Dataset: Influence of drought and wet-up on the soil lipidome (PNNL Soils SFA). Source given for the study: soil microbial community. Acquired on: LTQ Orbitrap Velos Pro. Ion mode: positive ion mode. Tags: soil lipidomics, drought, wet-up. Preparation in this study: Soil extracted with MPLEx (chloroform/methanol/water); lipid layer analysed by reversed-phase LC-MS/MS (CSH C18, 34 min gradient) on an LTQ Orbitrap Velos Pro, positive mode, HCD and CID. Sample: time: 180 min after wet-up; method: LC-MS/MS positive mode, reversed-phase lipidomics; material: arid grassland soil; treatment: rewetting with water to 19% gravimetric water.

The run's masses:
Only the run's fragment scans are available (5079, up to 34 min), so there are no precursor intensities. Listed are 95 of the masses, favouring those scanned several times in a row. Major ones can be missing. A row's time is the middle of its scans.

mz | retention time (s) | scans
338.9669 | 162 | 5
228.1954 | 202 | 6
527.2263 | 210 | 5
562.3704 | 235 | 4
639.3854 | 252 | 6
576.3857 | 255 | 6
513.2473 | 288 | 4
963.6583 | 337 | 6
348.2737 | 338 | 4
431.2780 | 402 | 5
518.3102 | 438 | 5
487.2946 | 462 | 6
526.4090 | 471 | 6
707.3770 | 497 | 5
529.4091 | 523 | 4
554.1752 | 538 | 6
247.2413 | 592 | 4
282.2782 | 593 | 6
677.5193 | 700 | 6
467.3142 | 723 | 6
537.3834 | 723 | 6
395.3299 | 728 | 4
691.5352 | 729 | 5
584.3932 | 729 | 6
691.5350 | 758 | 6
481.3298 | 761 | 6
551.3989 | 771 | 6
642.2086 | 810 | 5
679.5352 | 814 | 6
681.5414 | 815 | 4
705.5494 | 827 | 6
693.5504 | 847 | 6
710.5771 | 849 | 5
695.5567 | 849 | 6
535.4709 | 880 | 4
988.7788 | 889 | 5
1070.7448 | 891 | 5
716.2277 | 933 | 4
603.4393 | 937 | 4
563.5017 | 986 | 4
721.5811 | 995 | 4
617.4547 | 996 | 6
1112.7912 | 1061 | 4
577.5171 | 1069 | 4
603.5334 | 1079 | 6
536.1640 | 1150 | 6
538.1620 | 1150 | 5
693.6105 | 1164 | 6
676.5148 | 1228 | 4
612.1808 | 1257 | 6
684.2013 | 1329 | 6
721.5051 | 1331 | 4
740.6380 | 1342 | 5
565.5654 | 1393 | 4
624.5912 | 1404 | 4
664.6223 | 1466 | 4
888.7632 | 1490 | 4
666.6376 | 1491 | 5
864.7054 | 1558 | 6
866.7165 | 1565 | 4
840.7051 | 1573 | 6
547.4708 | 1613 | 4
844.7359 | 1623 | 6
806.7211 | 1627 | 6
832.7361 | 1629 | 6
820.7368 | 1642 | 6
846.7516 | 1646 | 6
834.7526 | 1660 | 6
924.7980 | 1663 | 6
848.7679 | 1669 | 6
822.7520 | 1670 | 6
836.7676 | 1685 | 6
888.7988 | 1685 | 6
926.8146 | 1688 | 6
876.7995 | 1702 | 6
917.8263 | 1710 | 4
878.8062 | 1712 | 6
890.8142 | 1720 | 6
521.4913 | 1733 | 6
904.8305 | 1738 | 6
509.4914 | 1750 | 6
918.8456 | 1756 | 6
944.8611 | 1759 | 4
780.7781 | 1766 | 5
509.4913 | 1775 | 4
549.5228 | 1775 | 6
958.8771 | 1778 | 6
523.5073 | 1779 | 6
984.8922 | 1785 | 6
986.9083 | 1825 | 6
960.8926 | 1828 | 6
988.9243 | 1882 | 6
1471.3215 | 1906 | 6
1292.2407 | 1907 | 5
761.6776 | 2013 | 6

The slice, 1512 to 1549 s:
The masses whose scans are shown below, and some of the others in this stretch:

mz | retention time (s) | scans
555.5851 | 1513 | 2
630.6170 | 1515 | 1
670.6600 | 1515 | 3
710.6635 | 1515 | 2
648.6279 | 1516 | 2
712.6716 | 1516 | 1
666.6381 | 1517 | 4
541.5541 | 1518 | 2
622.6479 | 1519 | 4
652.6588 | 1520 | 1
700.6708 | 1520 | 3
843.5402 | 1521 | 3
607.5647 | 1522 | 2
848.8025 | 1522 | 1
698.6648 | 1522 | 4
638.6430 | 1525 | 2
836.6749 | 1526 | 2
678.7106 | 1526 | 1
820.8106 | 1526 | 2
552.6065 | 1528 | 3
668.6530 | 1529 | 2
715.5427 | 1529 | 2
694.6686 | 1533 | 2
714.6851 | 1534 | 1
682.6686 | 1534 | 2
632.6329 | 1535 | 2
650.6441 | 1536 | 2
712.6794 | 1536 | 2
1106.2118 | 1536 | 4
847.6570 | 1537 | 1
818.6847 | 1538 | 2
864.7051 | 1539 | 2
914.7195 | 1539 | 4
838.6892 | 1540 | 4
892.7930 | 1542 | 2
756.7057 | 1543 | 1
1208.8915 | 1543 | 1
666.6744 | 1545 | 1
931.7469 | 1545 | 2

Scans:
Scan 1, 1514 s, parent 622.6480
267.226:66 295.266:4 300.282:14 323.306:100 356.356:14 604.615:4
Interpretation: Best ion formula, uncertain: C41H84NO2+. This scan alone may not settle the call. Some main peaks are unassigned, so the spectrum may be mixed.

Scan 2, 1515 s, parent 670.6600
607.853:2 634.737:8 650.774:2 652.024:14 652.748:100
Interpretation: Ion formula C42H86NO4+; adduct and structure open. What was isolated is the M+2 isotope of that ion.

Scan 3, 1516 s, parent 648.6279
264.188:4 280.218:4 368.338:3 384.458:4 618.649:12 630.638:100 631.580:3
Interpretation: Best ion formula, uncertain: C42H82NO3+. Some main peaks are unassigned, so the spectrum may be mixed.

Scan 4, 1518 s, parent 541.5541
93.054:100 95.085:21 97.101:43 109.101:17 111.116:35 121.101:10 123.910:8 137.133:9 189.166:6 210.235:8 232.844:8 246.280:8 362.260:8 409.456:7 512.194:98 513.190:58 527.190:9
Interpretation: Fragments with one fitting formula: 121.101 C9H13+, 111.116 C8H15+, 109.101 C8H13+, 97.101 C7H13+, 95.085 C7H11+, 93.054 C3H9O3+. Formula: undetermined. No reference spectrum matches.

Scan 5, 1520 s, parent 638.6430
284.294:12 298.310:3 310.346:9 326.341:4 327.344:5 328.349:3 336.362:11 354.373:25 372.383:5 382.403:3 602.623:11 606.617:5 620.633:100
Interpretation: Likely the lipid Cer 41:0;O2 (C41H83NO3, [M+H]+).
Annotated peaks:
m/z 284.294 C18H38NO+
m/z 310.346 C21H44N+
m/z 326.341 C21H44NO+
m/z 336.362 C23H46N+
m/z 354.373 C23H48NO+
m/z 372.383 C23H50NO2+
m/z 602.623 C41H80NO+ loss of 2 H2O
m/z 606.617 C40H80NO2+ loss of CH4O
m/z 620.633 C41H82NO2+ loss of H2O

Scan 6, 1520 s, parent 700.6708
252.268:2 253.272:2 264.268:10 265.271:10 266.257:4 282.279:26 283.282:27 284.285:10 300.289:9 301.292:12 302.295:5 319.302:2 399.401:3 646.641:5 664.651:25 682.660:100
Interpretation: Best ion formula, uncertain: C43H88NO5+. What was isolated is the M+2 isotope of that ion.

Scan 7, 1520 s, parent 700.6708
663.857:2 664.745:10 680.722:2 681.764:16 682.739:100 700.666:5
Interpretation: Ion formula C43H88NO5+; adduct and structure open. What was isolated is the M+2 isotope of that ion.

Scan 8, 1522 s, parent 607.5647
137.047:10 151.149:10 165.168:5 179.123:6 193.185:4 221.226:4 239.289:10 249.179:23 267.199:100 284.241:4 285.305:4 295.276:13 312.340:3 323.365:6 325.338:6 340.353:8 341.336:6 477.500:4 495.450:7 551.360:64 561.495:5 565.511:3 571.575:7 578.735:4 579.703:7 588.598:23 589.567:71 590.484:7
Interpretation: Ion formula C39H75O4+; adduct and structure open. This scan alone may not settle the call.

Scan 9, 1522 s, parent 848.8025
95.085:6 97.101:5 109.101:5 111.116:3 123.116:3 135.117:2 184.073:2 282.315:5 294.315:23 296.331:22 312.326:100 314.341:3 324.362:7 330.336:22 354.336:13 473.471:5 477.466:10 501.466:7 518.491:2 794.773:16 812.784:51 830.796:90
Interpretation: Losses from the precursor: 2 H2O to 812.784, 3 H2O to 794.773. Fragments with one fitting formula: 109.101 C8H13+, 97.101 C7H13+, 95.085 C7H11+. Formula: undetermined. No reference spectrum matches.

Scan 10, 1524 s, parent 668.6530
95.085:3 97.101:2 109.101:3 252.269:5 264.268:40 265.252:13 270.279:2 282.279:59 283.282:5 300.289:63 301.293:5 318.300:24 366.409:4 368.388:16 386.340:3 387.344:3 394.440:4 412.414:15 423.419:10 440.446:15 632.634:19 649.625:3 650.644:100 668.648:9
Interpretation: Likely the lipid Cer 42:0;O3 (C42H85NO4, [M+H]+).
Annotated peaks:
m/z 252.269 C17H34N+
m/z 264.268 C18H34N+
m/z 265.252 C18H33O+
m/z 282.279 C18H36NO+
m/z 300.289 C18H38NO2+
m/z 318.300 C18H40NO3+
m/z 368.388 C24H50NO+
m/z 394.440 C27H56N+
m/z 412.414 C26H54NO2+
m/z 423.419 C28H55O2+
m/z 440.446 C28H58NO2+
m/z 632.634 C42H82NO2+ loss of 2 H2O
m/z 650.644 C42H84NO3+ loss of H2O
m/z 668.648 precursor

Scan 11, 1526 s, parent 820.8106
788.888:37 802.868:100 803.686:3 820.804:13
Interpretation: Ion formula C53H106NO4+; adduct and structure open. This scan alone may not settle the call. Some main peaks are unassigned, so the spectrum may be mixed.

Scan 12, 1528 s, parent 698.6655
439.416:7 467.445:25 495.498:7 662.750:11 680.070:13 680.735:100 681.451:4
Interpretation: Reads as inorganic or metal-containing ion.

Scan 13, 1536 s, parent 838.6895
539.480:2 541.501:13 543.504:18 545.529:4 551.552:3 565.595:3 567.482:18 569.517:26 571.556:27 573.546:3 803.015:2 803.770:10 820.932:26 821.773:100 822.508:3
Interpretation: Best ion formula, uncertain: C53H92NO6+. This scan alone may not settle the call. Some main peaks are unassigned, so the spectrum may be mixed.

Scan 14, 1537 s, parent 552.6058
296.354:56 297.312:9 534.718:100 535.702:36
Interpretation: Reads as inorganic or metal-containing ion.

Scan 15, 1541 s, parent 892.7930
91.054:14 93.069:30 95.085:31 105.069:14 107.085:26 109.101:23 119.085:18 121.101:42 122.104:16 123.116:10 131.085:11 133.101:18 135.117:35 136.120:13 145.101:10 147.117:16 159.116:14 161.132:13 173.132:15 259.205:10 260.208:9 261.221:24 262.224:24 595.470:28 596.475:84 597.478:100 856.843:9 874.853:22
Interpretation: Fragments with one fitting formula: 173.132 C13H17+, 161.132 C12H17+, 159.116 C12H15+, 147.117 C11H15+, 145.101 C11H13+, 135.117 C10H15+, 133.101 C10H13+, 131.085 C10H11+, 123.116 C9H15+, 121.101 C9H13+, 119.085 C9H11+, 109.101 C8H13+, 107.085 C8H11+, 105.069 C8H9+, 95.085 C7H11+, 93.069 C7H9+, 91.054 C7H7+. Formula: undetermined. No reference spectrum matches.

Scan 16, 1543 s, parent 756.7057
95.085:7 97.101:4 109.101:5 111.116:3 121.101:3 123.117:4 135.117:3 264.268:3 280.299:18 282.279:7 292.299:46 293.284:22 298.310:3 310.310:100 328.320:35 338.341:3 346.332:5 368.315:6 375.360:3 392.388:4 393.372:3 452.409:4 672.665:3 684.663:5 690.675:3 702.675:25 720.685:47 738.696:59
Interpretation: Likely the lipid Cer 46:0;O5 (C46H93NO6, [M+H]+).
Annotated peaks:
m/z 95.085 C7H11+
m/z 97.101 C7H13+
m/z 109.101 C8H13+
m/z 280.299 C19H38N+
m/z 282.279 C18H36NO+
m/z 292.299 C20H38N+
m/z 293.284 C20H37O+
m/z 310.310 C20H40NO+
m/z 328.320 C20H42NO2+
m/z 346.332 C20H44NO3+
m/z 368.315 C22H42NO3+
m/z 392.388 C26H50NO+
m/z 684.663 C46H86NO2+
m/z 702.675 C46H88NO3+ loss of 3 H2O
m/z 720.685 C46H90NO4+ loss of 2 H2O
m/z 738.696 C46H92NO5+ loss of H2O

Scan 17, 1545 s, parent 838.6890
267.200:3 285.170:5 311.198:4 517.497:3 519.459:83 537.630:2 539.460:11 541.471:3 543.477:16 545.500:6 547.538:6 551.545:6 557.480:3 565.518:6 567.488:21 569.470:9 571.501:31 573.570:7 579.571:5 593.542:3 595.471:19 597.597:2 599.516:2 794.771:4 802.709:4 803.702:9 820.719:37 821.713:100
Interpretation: Best ion formula, uncertain: C53H92NO6+.

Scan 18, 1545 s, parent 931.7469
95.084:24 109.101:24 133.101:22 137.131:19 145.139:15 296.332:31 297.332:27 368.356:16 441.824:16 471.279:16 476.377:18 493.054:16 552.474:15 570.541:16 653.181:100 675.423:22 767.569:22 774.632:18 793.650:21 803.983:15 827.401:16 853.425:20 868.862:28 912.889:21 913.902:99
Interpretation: Best ion formula, uncertain: C59H99N2O6+. This ion alone may not settle the call.

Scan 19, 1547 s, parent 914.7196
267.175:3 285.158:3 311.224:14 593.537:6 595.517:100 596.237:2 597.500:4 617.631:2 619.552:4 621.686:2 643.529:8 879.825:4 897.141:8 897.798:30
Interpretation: Ion formula C59H96NO6+; adduct and structure open. Likely class: Glycerolipids. This scan alone may not settle the call.
Annotated peaks:
m/z 311.224 C21H29NO+•
m/z 643.529 C41H71O5+

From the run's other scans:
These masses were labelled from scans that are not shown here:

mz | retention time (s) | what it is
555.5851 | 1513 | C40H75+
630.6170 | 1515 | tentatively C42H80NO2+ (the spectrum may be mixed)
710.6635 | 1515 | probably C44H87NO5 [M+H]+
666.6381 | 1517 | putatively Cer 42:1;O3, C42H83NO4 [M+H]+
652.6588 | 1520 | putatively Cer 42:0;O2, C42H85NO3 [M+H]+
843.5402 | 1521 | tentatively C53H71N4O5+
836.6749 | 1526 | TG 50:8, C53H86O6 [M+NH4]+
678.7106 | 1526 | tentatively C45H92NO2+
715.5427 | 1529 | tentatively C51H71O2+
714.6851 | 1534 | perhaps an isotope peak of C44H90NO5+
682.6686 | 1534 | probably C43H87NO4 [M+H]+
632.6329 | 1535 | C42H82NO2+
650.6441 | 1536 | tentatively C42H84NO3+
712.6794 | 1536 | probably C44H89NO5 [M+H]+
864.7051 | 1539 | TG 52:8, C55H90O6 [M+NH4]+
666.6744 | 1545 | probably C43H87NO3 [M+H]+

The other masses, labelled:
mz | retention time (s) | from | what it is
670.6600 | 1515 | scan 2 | perhaps an isotope peak of C42H86NO4+
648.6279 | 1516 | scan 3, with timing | probably [M+H-H2O]+ of the molecule that gives 666.6381 (putatively Cer 42:1;O3)
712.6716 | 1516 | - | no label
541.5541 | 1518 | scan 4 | no label
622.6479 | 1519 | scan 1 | tentatively C41H84NO2+ (the spectrum may be mixed)
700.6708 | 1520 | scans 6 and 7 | perhaps an isotope peak of C43H88NO5+
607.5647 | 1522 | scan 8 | probably C39H75O4+
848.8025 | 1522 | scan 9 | no label
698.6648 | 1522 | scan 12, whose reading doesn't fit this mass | no label
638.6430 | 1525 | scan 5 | likely Cer 41:0;O2, C41H83NO3 [M+H]+
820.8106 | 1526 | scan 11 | probably C53H106NO4+ (the spectrum may be mixed)
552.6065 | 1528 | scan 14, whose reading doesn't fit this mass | no label
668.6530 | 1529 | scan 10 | likely Cer 42:0;O3, C42H85NO4 [M+H]+
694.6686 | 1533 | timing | probably [M+H-H2O]+ of the molecule that gives 712.6794 (C44H89NO5)
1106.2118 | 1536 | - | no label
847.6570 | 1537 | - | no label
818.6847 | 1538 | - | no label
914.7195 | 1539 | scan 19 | probably C59H96NO6+
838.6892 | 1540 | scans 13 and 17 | tentatively C53H92NO6+ (the spectrum may be mixed)
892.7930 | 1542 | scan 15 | no label
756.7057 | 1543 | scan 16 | likely Cer 46:0;O5, C46H93NO6 [M+H]+
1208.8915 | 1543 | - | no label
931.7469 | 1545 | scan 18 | tentatively C59H99N2O6+

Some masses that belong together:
- At 1517 s, 2 masses probably come from one molecule, putatively Cer 42:1;O3 (C42H83NO4): 666.6381 [M+H]+ and 648.6279 [M+H-H2O]+.
- At 1536 s, 2 masses probably come from one molecule, C44H89NO5: 712.6794 [M+H]+ and 694.6686 [M+H-H2O]+.